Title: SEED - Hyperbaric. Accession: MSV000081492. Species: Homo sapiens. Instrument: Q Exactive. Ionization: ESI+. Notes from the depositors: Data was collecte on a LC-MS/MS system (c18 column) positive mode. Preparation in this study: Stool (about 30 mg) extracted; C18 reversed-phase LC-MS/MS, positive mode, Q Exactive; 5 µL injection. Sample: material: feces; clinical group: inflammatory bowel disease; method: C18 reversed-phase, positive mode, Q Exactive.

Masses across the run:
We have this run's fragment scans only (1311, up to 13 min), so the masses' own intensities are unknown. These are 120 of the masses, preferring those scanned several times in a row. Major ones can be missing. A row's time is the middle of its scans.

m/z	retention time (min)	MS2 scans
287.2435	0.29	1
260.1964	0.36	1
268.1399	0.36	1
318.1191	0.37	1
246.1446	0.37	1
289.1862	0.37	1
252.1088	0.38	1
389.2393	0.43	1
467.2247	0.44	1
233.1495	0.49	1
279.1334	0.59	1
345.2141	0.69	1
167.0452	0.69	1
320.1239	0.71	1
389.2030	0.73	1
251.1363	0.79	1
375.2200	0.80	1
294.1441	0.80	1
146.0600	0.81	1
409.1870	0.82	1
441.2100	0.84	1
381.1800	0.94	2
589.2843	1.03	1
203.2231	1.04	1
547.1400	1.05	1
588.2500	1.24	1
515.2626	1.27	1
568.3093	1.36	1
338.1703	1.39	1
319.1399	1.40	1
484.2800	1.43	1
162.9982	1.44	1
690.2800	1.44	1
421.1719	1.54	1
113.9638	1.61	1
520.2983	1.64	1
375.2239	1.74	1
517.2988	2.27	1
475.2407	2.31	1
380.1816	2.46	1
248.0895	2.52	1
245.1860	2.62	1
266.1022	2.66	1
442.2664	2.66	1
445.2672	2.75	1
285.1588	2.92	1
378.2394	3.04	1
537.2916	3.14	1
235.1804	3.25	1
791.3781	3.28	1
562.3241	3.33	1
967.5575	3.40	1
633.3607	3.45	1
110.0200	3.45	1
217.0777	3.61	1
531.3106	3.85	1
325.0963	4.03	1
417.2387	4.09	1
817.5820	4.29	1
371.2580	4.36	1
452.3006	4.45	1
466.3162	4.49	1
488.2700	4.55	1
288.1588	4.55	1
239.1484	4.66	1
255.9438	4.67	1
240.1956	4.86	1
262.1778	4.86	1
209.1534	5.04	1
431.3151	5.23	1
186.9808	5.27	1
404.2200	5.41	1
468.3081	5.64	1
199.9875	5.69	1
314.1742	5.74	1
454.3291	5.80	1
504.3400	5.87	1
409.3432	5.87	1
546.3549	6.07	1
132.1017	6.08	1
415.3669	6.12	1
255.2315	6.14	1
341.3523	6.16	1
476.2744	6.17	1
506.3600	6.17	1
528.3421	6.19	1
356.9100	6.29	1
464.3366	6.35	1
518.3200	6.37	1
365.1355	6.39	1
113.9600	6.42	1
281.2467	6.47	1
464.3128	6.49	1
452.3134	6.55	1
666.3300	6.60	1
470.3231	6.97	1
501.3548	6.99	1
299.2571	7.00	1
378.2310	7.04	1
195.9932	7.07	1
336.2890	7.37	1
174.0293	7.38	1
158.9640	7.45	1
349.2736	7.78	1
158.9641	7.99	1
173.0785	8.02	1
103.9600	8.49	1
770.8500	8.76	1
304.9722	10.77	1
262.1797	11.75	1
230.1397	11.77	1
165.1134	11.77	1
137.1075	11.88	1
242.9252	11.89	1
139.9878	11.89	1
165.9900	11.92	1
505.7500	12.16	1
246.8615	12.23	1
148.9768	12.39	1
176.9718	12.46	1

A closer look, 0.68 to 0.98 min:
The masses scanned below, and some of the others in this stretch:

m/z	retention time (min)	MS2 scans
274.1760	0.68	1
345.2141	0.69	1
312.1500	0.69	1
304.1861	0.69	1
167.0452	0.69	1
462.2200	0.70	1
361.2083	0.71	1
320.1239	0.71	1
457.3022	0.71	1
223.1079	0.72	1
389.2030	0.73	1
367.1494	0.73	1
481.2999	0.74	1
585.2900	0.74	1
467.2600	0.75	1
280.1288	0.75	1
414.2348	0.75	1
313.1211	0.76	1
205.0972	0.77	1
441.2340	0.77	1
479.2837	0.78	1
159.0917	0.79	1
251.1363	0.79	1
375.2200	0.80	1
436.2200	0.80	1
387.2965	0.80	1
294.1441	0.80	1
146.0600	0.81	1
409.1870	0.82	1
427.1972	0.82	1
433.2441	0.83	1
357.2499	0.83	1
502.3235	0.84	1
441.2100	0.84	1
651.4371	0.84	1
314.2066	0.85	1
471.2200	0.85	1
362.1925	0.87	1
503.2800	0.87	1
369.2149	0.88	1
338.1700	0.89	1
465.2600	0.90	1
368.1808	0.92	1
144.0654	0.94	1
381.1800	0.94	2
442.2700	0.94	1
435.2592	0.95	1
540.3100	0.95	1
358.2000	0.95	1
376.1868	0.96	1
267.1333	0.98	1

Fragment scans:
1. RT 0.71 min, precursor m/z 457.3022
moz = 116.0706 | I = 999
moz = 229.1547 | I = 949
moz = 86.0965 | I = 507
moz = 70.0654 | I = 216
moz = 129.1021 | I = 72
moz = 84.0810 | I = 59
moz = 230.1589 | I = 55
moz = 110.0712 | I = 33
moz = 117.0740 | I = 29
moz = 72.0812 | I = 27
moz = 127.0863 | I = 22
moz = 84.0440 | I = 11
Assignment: Ion formula C22H41N4O6+; adduct and structure open. Likely class: Carboxylic acids and derivatives.
Annotated peaks: 70.0654 = C4H8N+; 84.0810 = C5H10N+; 86.0965 = C5H12N+; 116.0706 = C5H10NO2+; 129.1021 = C6H13N2O+; 229.1547 = C11H21N2O3+

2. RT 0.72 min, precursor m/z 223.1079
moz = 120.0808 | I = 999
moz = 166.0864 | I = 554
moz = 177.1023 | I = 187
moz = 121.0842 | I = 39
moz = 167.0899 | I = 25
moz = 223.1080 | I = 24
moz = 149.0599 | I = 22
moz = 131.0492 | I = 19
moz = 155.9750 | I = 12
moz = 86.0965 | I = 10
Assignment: [M+H]+ of Glycyl-L-phenylalanine (C11H14N2O3); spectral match. NCC(=O)NC(Cc1ccccc1)C(=O)O. Belongs to Carboxylic acids and derivatives.
Annotated peaks: 120.0808 = C8H10N+ phenylalanine immonium; 131.0492 = C9H7O+ (C2H8N2O2 lost); 149.0599 = C9H9O2+ (*C(Cc1ccccc1)C(=O)O); 166.0864 = C9H12NO2+ (*NC(Cc1ccccc1)C(=O)O); 177.1023 = C10H13N2O+ (CH2O2 lost); 223.1080 = C11H15N2O3+ precursor

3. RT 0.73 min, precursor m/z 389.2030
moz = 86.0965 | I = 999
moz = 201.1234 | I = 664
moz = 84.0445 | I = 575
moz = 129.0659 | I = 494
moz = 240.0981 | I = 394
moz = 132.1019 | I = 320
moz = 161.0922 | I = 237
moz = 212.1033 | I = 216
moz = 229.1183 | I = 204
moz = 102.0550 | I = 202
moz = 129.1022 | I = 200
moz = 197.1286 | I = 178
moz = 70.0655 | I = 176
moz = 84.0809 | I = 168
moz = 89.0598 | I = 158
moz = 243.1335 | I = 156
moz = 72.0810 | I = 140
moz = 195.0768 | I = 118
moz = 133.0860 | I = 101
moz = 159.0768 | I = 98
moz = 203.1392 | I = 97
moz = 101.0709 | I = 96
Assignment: Likely formula C16H28N4O7 ([M+H]+, ion C16H29N4O7+).
Structure candidates for C16H28N4O7 [M+H]+, most likely first: Gln-Glu-Ile, CCC(C)C(NC(=O)C(CCC(=O)O)NC(=O)C(N)CCC(N)=O)C(=O)O (6%); Glu-Gln-Ile, CCC(C)C(NC(=O)C(CCC(N)=O)NC(=O)C(N)CCC(=O)O)C(=O)O (4%); other (90%)
Annotated peaks: 70.0655 = C4H8N+; 72.0810 = C4H10N+; 84.0445 = C4H6NO+; 84.0809 = C5H10N+; 86.0965 = C5H12N+; 89.0598 = C4H9O2+; 101.0709 = C4H9N2O+; 102.0550 = C4H8NO2+; 129.0659 = C5H9N2O2+; 129.1022 = C6H13N2O+; 132.1019 = C6H14NO2+; 133.0860 = C6H13O3+; 159.0768 = C6H11N2O3+; 161.0922 = C6H13N2O3+; 195.0768 = C9H11N2O3+ (C7H18N2O4 lost); 197.1286 = C10H17N2O2+ (C6H12N2O5 lost); 201.1234 = C9H17N2O3+ (C7H12N2O4 lost); 203.1392 = C9H19N2O3+ (C7H10N2O4 lost); 212.1033 = C9H14N3O3+ (C7H15NO4 lost); 229.1183 = C10H17N2O4+ (C6H12N2O3 lost); 240.0981 = C10H14N3O4+ (C6H15NO3 lost); 243.1335 = C11H19N2O4+ (C5H10N2O3 lost)

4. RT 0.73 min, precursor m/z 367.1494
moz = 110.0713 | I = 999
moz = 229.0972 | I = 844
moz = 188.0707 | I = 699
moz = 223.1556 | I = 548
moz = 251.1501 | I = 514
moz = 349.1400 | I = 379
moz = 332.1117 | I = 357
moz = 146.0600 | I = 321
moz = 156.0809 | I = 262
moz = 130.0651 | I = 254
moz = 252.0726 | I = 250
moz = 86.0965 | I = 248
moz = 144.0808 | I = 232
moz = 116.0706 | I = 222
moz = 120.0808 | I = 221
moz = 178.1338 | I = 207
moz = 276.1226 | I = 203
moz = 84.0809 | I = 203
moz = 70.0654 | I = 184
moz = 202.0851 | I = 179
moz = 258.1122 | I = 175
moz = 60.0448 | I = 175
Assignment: Likely formula C17H22N2O7 ([M+H]+, ion C17H23N2O7+).
Structure candidates for C17H22N2O7 [M+H]+, most likely first: 1-beta-D-Glucopyranosyl-L-tryptophan, NC(Cc1cn(C2OC(CO)C(O)C(O)C2O)c2ccccc12)C(=O)O (9%); Tryptophan 2-C-mannoside, NC(Cc1c(C2OC(CO)C(O)C(O)C2O)[nH]c2ccccc12)C(=O)O (6%); other (85%)
Annotated peaks: 60.0448 = C2H6NO+; 70.0654 = C4H8N+; 84.0809 = C5H10N+; 86.0965 = C5H12N+; 116.0706 = C5H10NO2+; 120.0808 = C8H10N+; 130.0651 = C9H8N+; 144.0808 = C10H10N+; 146.0600 = C9H8NO+; 156.0809 = C11H10N+; 188.0707 = C11H10NO2+ (C6H13NO5 lost); 223.1556 = C13H21NO2+•; 229.0972 = C13H13N2O2+ (C4H10O5 lost); 258.1122 = C15H16NO3+ (C2H7NO4 lost); 276.1226 = C15H18NO4+ (C2H5NO3 lost); 332.1117 = C17H18NO6+ (H2O + NH3 lost); 349.1400 = C17H21N2O6+ (H2O lost)

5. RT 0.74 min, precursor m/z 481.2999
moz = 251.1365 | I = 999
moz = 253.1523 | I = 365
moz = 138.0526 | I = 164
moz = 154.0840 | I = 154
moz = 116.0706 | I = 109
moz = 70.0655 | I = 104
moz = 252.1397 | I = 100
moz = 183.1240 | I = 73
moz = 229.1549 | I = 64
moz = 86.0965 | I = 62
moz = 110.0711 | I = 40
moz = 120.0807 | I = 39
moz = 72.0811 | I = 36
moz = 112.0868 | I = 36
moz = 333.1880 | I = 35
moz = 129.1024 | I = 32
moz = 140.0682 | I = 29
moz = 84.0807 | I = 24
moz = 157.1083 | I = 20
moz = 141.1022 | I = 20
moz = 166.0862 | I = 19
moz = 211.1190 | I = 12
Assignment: Fragments with one fitting formula: 116.0706 C5H10NO2+, 86.0965 C5H12N+, 70.0655 C4H8N+. No formula scored well. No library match.

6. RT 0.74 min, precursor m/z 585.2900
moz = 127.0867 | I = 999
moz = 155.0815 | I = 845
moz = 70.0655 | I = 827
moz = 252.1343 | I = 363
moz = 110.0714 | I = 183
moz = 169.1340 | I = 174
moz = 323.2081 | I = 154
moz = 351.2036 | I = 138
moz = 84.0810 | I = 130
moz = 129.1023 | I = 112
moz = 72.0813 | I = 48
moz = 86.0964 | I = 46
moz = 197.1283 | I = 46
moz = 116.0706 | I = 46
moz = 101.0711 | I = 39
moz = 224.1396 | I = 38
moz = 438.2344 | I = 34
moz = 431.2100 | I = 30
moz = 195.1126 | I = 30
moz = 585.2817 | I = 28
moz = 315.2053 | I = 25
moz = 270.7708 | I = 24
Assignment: Likely formula C25H40N6O10 ([M+H]+, ion C25H41N6O10+). Likely class: Polypeptides.
Structure candidates for C25H40N6O10 [M+H]+, most likely first: CC(C)C(NC(=O)C1CCCN1C(=O)C1CCCN1C(=O)CN)C(=O)NC(CO)C(=O)NC(CCC(=O)O)C(=O)O (in silico) (21%); other (79%)
Annotated peaks: 70.0655 = C4H8N+; 72.0813 = C4H10N+; 84.0810 = C5H10N+; 86.0964 = C5H12N+; 110.0714 = C5H8N3+; 116.0706 = C5H10NO2+; 127.0867 = C6H11N2O+; 129.1023 = C6H13N2O+; 155.0815 = C7H11N2O2+; 169.1340 = C9H17N2O+; 197.1283 = C10H17N2O2+; 252.1343 = C12H18N3O3+; 323.2081 = C16H27N4O3+; 351.2036 = C17H27N4O4+; 585.2817 = C25H41N6O10+ precursor

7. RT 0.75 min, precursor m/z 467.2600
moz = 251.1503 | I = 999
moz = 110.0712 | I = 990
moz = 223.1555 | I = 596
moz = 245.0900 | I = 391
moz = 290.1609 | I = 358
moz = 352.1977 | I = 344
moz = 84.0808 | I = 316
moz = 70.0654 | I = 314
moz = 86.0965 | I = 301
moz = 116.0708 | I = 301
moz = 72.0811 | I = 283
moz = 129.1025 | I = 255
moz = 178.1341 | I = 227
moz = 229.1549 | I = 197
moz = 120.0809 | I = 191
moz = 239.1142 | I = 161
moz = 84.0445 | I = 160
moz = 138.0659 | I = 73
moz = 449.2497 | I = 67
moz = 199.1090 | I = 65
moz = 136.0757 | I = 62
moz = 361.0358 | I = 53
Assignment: Likely formula C21H34N6O6 ([M+H]+, ion C21H35N6O6+).
Structure candidates for C21H34N6O6 [M+H]+, most likely first: CC(C)CC(N)C(=O)NC(Cc1cnc[nH]1)C(=O)NC(C(=O)N1CCCC1C(=O)O)C(C)O (in silico) (8%); CCC(C)C(N)C(=O)NC(Cc1cnc[nH]1)C(=O)NC(C(=O)N1CCCC1C(=O)O)C(C)O (in silico) (4%); other (88%)
Annotated peaks: 70.0654 = C4H8N+; 72.0811 = C4H10N+; 84.0445 = C4H6NO+; 84.0808 = C5H10N+; 86.0965 = C5H12N+; 110.0712 = C5H8N3+; 116.0708 = C5H10NO2+; 120.0809 = C8H10N+; 129.1025 = C6H13N2O+; 136.0757 = C8H10NO+; 138.0659 = C6H8N3O+; 178.1341 = C10H16N3+; 223.1555 = C11H19N4O+; 229.1549 = C11H21N2O3+; 239.1142 = C10H15N4O3+; 251.1503 = C12H19N4O2+; 352.1977 = C16H26N5O4+ (C5H9NO2 lost); 449.2497 = C21H33N6O5+ (H2O lost)

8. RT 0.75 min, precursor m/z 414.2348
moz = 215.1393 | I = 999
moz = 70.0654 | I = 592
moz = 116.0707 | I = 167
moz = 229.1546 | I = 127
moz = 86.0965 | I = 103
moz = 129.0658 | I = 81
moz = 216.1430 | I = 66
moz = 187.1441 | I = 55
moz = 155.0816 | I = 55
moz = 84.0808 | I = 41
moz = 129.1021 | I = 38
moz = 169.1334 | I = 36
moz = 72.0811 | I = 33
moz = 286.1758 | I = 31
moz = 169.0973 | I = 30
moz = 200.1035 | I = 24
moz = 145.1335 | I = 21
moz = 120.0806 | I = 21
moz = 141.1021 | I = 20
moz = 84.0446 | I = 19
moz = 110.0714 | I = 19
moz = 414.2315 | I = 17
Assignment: Likely formula C18H31N5O6 ([M+H]+, ion C18H32N5O6+). Likely class: Polypeptides.
Annotated peaks: 70.0654 = C4H8N+; 84.0808 = C5H10N+; 86.0965 = C5H12N+; 116.0707 = C5H10NO2+; 129.0658 = C5H9N2O2+; 155.0816 = C7H11N2O2+; 187.1441 = C9H19N2O2+; 215.1393 = C10H19N2O3+ (C8H13N3O3 lost); 229.1546 = C11H21N2O3+ (C7H11N3O3 lost); 414.2315 = C18H32N5O6+ precursor

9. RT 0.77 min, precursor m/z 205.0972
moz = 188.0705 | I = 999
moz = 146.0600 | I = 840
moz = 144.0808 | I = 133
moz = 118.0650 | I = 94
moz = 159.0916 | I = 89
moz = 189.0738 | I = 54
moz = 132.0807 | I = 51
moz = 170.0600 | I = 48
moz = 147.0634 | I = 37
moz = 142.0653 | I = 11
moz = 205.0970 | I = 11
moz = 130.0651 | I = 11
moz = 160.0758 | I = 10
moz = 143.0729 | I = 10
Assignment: C11H12N2O2, seen as [M+H]+. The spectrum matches Tryptophan, NC(Cc1c[nH]c2ccccc12)C(=O)O (MSI level 2). Alternative with the same formula: O=C(O)CNCc1c[nH]c2ccccc12. Belongs to Organoheterocyclic compounds / Indoles and derivatives.
Annotated peaks: 118.0650 = C8H8N+ (C3H5NO2 lost); 130.0651 = C9H8N+ (C2H5NO2 lost); 132.0807 = C9H10N+ (C2H3NO2 lost); 142.0653 = C10H8N+ (CH5NO2 lost); 144.0808 = C10H10N+ (CH3NO2 lost); 146.0600 = C9H8NO+ (C2H5NO lost); 159.0916 = C10H11N2+ (CH2O2 lost); 160.0758 = C10H10NO+ (CH3NO lost); 170.0600 = C11H8NO+ (H2O + NH3 lost); 188.0705 = C11H10NO2+ (NH3 lost); 205.0970 = C11H13N2O2+ precursor

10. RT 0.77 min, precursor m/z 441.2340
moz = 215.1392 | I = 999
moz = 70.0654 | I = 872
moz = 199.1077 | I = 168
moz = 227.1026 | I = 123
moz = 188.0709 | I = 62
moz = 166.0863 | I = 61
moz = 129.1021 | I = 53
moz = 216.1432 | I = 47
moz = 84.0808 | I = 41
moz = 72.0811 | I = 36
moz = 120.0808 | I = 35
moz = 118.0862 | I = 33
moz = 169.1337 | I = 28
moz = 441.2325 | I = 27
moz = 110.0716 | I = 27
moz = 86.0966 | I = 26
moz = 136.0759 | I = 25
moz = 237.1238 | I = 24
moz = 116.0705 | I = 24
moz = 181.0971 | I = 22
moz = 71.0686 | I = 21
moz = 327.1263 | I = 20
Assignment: Likely formula C20H32N4O7 ([M+H]+, ion C20H33N4O7+). Likely class: Polypeptides.
Structure candidates for C20H32N4O7 [M+H]+, most likely first: CC(C)C(NC(=O)C1CCCN1C(=O)C(CCC(=O)O)NC(=O)C1CCCN1)C(=O)O (in silico) (17%); CC(C)C(NC(=O)C1CCCN1C(=O)C1CCCN1C(=O)C(N)CCC(=O)O)C(=O)O (in silico) (5%); other (78%)
Annotated peaks: 70.0654 = C4H8N+; 84.0808 = C5H10N+; 129.1021 = C6H13N2O+; 166.0863 = C9H12NO2+; 188.0709 = C11H10NO2+; 199.1077 = C9H15N2O3+; 215.1392 = C10H19N2O3+; 227.1026 = C10H15N2O4+; 441.2325 = C20H33N4O7+ precursor

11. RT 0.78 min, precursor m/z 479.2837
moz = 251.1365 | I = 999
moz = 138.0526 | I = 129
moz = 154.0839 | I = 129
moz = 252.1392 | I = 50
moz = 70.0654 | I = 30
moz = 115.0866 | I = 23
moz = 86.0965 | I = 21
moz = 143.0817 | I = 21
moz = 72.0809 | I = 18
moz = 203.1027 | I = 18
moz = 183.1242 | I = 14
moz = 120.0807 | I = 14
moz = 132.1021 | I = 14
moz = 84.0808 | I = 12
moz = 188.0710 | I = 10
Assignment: Ion formula C22H40N4NaO6+; adduct and structure open. Likely class: Carboxylic acids and derivatives.
Annotated peaks: 138.0526 = C5H9NNaO2+; 154.0839 = C6H13NNaO2+; 251.1365 = C11H20N2NaO3+

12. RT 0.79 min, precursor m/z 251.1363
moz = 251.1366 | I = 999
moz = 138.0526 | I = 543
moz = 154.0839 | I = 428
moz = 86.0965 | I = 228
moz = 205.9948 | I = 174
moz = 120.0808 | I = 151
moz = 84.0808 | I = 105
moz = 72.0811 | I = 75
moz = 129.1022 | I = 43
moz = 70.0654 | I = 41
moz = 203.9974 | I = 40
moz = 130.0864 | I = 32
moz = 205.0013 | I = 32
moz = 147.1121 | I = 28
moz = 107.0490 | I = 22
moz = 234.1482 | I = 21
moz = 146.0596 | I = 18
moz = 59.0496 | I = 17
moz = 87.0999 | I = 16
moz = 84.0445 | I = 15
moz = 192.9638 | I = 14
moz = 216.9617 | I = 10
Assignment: Likely formula C11H20N2O3 ([M+Na]+, ion C11H20N2NaO3+). Likely class: Carboxylic acids and derivatives.
Structure candidates for C11H20N2O3 [M+Na]+, most likely first: Pro-ile, CCC(C)C(NC(=O)C1CCCN1)C(=O)O (6%); H-Ile-Pro-OH, CCC(C)C(N)C(=O)N1CCCC1C(=O)O (5%); other (89%)
Annotated peaks: 70.0654 = C4H8N+ (C7H12NNaO3 lost); 72.0811 = C4H10N+ (C7H10NNaO3 lost); 84.0808 = C5H10N+ (C6H10NNaO3 lost); 86.0965 = C5H12N+ (C6H8NNaO3 lost); 107.0490 = C7H7O+; 120.0808 = C8H10N+; 129.1022 = C6H13N2O+ (C5H7NaO2 lost); 130.0864 = C6H12NO2+ (C5H8NNaO lost); 138.0526 = C5H9NNaO2+ (C6H11NO lost); 147.1121 = C6H15N2O2+ (C5H5NaO lost); 154.0839 = C6H13NNaO2+ (C5H7NO lost); 251.1366 = C11H20N2NaO3+ precursor

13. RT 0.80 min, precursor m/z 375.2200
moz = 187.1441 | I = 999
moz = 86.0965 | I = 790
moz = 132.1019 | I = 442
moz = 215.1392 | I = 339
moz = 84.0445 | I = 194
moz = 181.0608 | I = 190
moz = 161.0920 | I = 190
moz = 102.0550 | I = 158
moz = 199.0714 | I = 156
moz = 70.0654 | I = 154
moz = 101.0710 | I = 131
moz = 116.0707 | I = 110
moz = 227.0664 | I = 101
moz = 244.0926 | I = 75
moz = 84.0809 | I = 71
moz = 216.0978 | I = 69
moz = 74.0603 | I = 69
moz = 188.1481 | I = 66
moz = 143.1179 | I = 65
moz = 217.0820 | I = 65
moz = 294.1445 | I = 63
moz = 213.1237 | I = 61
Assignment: Fragments with one fitting formula: 161.0920 C6H13N2O3+, 143.1179 C7H15N2O+, 132.1019 C6H14NO2+, 116.0707 C5H10NO2+, 102.0550 C4H8NO2+, 101.0710 C4H9N2O+, 86.0965 C5H12N+, 84.0809 C5H10N+, 84.0445 C4H6NO+, 74.0603 C3H8NO+, 70.0654 C4H8N+. Often a marker: 86.0965 (leucine or isoleucine immonium), 84.0445 (glutamate or glutamine fragment), 70.0654 (proline immonium); isomers are possible. No formula scored well. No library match.

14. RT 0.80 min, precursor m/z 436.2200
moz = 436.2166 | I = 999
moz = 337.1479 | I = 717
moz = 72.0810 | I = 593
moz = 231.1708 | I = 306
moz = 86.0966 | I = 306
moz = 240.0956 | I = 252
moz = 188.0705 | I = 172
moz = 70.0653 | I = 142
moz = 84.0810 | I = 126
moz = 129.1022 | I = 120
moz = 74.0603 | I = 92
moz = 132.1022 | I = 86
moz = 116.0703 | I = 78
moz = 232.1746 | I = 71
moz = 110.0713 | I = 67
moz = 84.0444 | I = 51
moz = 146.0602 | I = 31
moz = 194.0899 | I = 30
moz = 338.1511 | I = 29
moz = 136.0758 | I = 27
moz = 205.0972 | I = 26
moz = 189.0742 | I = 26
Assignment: Fragments with one fitting formula: 132.1022 C6H14NO2+, 129.1022 C6H13N2O+, 116.0703 C5H10NO2+, 110.0713 C5H8N3+, 86.0966 C5H12N+, 84.0810 C5H10N+, 84.0444 C4H6NO+, 74.0603 C3H8NO+, 72.0810 C4H10N+, 70.0653 C4H8N+. Often a marker: 86.0966 (leucine or isoleucine immonium), 84.0810 (lysine or pipecolate immonium), 70.0653 (proline immonium); isomers are possible. No formula scored well. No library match.

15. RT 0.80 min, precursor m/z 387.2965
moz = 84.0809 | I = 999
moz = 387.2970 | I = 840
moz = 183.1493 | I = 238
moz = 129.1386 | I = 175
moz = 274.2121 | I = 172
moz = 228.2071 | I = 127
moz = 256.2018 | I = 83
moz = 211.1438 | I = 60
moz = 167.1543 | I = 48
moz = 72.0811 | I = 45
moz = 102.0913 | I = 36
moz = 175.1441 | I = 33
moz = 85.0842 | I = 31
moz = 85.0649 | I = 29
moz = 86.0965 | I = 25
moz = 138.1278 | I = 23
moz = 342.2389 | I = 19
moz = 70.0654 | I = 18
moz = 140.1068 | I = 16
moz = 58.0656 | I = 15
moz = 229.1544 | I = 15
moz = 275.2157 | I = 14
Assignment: Likely formula C19H38N4O4 ([M+H]+, ion C19H39N4O4+). Likely class: Carboxylic acids and derivatives.
Annotated peaks: 72.0811 = C4H10N+; 84.0809 = C5H10N+; 129.1386 = C7H17N2+; 167.1543 = C10H19N2+; 183.1493 = C10H19N2O+; 211.1438 = C11H19N2O2+ (C8H20N2O2 lost); 228.2071 = C12H26N3O+ (C7H13NO3 lost); 256.2018 = C13H26N3O2+ (C6H13NO2 lost); 274.2121 = C13H28N3O3+ (C6H11NO lost); 387.2970 = C19H39N4O4+ precursor

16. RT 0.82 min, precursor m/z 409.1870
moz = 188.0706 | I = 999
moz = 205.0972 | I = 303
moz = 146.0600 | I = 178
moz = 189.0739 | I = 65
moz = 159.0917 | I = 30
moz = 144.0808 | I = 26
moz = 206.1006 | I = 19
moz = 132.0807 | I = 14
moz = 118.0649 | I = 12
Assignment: Appears at about the same time as scan 9, and together they fit one molecule, C11H12N2O2, as [M+H]+ there and [2M+H]+ here. That would make the ion C22H25N4O4+.
Annotated peaks: 146.0600 = C9H8NO+; 188.0706 = C11H10NO2+; 205.0972 = C11H13N2O2+

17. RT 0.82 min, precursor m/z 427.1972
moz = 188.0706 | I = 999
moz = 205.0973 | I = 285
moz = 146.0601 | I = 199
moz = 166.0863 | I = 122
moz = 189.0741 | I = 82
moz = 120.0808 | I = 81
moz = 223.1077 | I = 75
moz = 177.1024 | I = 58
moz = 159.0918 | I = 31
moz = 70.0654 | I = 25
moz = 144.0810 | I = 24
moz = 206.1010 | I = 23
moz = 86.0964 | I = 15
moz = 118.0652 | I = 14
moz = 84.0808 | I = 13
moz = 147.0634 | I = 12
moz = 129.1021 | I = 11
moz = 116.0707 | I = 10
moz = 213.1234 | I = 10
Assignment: Best ion formula, uncertain: C22H27N4O5+. Another ion of the same compound would help confirm this.
Annotated peaks: 120.0808 = C8H10N+; 146.0601 = C9H8NO+; 166.0863 = C9H12NO2+; 177.1024 = C10H13N2O+; 188.0706 = C11H10NO2+; 205.0973 = C11H13N2O2+; 223.1077 = C11H15N2O3+

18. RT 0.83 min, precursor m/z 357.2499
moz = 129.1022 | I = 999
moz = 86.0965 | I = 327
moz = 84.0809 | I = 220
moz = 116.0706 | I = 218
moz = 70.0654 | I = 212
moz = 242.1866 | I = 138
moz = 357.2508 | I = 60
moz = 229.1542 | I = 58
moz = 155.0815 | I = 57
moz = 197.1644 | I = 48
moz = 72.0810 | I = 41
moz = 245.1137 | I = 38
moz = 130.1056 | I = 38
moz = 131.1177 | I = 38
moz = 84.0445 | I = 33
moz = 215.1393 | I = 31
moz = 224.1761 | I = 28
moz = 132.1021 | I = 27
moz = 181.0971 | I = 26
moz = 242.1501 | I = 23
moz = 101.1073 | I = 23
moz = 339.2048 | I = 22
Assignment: Tentatively Lys-Leu-Pro, CC(C)CC(NC(=O)C(N)CCCCN)C(=O)N1CCCC1C(=O)O or a related isomer (C17H32N4O4, [M+H]+). Likely class: Carboxylic acids and derivatives.
Structure candidates for C17H32N4O4 [M+H]+, most likely first: Lys-Leu-Pro, CC(C)CC(NC(=O)C(N)CCCCN)C(=O)N1CCCC1C(=O)O (22%); Lys-Ile-Pro, CCC(C)C(NC(=O)C(N)CCCCN)C(=O)N1CCCC1C(=O)O (15%); other (63%)
Annotated peaks: 70.0654 = C4H8N+; 72.0810 = C4H10N+; 84.0809 = C5H10N+; 86.0965 = C5H12N+; 116.0706 = C5H10NO2+; 129.1022 = C6H13N2O+; 155.0815 = C7H11N2O2+; 197.1644 = C11H21N2O+ (C6H12N2O3 lost); 229.1542 = C11H21N2O3+ (C6H12N2O lost); 242.1866 = C12H24N3O2+ (C5H9NO2 lost); 357.2508 = C17H33N4O4+ precursor

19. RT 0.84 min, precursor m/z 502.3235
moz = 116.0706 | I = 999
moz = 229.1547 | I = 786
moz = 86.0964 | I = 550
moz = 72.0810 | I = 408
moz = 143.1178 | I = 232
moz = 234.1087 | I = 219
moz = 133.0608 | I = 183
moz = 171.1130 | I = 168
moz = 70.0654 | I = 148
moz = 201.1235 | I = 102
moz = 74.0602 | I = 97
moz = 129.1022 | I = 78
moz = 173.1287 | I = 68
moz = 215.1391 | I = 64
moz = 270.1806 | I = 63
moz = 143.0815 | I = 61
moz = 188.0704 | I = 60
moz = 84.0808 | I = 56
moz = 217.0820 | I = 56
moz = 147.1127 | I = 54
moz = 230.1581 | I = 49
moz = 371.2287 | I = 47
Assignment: Best ion formula, uncertain: C23H44N5O7+. This spectrum alone may not be enough to confirm it.
Annotated peaks: 70.0654 = C4H8N+; 72.0810 = C4H10N+; 74.0602 = C3H8NO+; 84.0808 = C5H10N+; 86.0964 = C5H12N+; 116.0706 = C5H10NO2+; 129.1022 = C6H13N2O+; 133.0608 = C4H9N2O3+; 143.0815 = C6H11N2O2+; 143.1178 = C7H15N2O+; 147.1127 = C6H15N2O2+; 171.1130 = C8H15N2O2+; 173.1287 = C8H17N2O2+; 188.0704 = C11H10NO2+; 201.1235 = C9H17N2O3+; 215.1391 = C10H19N2O3+; 217.0820 = C8H13N2O5+; 229.1547 = C11H21N2O3+; 234.1087 = C8H16N3O5+; 270.1806 = C13H24N3O3+; 371.2287 = C17H31N4O5+ (C6H13NO2 lost)

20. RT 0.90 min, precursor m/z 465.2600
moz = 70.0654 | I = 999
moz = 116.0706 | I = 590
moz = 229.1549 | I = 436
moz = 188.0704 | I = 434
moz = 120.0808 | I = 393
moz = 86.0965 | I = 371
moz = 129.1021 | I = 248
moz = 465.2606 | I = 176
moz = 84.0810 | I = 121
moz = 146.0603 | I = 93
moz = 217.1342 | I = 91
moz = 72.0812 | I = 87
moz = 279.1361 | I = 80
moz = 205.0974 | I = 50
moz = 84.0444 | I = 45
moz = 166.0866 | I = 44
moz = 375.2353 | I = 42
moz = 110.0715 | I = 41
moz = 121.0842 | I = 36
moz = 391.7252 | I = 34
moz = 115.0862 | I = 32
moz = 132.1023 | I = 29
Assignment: Fragments with one fitting formula: 120.0808 C8H10N+, 116.0706 C5H10NO2+, 86.0965 C5H12N+, 84.0810 C5H10N+, 72.0812 C4H10N+, 70.0654 C4H8N+. Often a marker: 120.0808 (phenylalanine immonium), 86.0965 (leucine or isoleucine immonium), 70.0654 (proline immonium); isomers are possible. No formula scored well. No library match.

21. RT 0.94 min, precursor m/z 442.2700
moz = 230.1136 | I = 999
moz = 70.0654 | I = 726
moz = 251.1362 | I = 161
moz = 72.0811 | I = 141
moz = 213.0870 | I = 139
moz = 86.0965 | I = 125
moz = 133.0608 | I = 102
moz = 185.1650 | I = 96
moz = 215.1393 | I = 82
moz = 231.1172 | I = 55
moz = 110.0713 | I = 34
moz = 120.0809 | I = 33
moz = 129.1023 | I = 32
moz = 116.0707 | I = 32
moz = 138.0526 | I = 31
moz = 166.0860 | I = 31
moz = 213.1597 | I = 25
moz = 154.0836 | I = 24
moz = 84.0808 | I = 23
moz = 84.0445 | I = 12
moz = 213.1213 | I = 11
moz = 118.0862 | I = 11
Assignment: Best ion formula, uncertain: C25H36N3O4+. This spectrum alone may not be enough to confirm it.
Structure candidates for C25H35N3O4 [M+H]+, most likely first: O=C(CCc1ccccc1O)NCCCCNCCCNC(=O)CCc1ccccc1O (in silico) (10%); other (90%)
Annotated peaks: 70.0654 = C4H8N+; 72.0811 = C4H10N+; 86.0965 = C5H12N+; 133.0608 = C4H9N2O3+; 185.1650 = C10H21N2O+; 213.0870 = C9H13N2O4+; 215.1393 = C10H19N2O3+; 230.1136 = C9H16N3O4+

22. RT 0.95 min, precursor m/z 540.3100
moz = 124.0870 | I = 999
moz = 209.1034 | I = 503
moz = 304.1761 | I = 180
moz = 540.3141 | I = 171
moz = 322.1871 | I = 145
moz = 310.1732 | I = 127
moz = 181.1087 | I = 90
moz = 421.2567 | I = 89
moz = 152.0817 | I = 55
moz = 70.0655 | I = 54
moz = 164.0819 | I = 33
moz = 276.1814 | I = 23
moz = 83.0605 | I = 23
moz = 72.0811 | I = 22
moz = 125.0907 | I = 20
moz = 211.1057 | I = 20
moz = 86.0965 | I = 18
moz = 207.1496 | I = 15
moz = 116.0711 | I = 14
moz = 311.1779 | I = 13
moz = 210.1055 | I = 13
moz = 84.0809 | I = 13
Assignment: Likely formula C24H41N7O7 ([M+H]+, ion C24H42N7O7+). Likely class: Polypeptides.
Annotated peaks: 70.0655 = C4H8N+; 124.0870 = C6H10N3+; 152.0817 = C7H10N3O+; 181.1087 = C8H13N4O+; 209.1034 = C9H13N4O2+; 421.2567 = C20H33N6O4+ (C4H9NO3 lost); 540.3141 = C24H42N7O7+ precursor

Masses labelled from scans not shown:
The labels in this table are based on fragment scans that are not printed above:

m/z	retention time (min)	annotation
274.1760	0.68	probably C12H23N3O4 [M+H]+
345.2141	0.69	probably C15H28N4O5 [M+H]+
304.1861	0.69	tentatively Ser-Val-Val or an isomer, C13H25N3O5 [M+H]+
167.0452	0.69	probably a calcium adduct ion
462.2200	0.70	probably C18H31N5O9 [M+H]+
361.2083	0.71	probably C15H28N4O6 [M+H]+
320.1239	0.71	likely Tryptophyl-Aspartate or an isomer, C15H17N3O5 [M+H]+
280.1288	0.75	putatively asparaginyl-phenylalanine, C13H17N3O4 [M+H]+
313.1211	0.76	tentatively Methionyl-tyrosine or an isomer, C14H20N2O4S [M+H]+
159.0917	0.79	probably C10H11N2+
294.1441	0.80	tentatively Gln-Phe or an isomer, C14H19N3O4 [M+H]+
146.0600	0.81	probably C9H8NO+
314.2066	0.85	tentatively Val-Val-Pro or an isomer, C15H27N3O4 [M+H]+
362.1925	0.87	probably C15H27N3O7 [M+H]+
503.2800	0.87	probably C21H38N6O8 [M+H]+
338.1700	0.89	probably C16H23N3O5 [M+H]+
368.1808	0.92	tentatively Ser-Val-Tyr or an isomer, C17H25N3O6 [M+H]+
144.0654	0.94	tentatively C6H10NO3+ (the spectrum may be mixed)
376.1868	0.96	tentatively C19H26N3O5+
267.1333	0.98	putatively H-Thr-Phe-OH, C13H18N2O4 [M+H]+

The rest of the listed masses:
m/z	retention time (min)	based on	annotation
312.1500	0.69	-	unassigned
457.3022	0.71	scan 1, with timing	probably [2M+H]+ of the molecule that gives 251.1363 (C11H20N2O3)
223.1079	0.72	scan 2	putatively Glycyl-L-phenylalanine, C11H14N2O3 [M+H]+
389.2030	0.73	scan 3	probably C16H28N4O7 [M+H]+
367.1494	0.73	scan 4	probably C17H22N2O7 [M+H]+
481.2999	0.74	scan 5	unassigned
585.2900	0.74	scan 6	probably C25H40N6O10 [M+H]+
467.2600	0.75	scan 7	probably C21H34N6O6 [M+H]+
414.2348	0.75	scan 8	probably C18H31N5O6 [M+H]+
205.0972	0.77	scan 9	putatively Tryptophan or an isomer, C11H12N2O2 [M+H]+
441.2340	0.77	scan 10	probably C20H32N4O7 [M+H]+
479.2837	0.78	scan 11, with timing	probably [2M+Na]+ of the molecule that gives 251.1363 (C11H20N2O3)
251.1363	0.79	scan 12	probably C11H20N2O3 [M+Na]+
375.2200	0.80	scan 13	unassigned
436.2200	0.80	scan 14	unassigned
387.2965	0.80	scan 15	probably C19H38N4O4 [M+H]+
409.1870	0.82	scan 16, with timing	probably [2M+H]+ of the molecule that gives 205.0972 (putatively Tryptophan or an isomer)
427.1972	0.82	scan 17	tentatively C22H27N4O5+
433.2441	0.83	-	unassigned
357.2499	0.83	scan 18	tentatively Lys-Leu-Pro or an isomer, C17H32N4O4 [M+H]+
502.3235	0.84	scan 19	tentatively C23H44N5O7+
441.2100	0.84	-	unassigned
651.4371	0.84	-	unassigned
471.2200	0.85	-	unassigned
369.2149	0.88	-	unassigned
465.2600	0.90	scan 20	unassigned
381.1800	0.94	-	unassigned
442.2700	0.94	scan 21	tentatively C25H36N3O4+
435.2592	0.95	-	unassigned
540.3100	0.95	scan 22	probably C24H41N7O7 [M+H]+
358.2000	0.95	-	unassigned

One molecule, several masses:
- At 0.77 min, 2 masses probably come from one molecule, putatively Tryptophan or an isomer (C11H12N2O2): 205.0972 [M+H]+ and 409.1870 [2M+H]+.
- At 0.79 min, 3 masses probably come from one molecule, C11H20N2O3: 251.1363 [M+Na]+, 457.3022 [2M+H]+ and 479.2837 [2M+Na]+.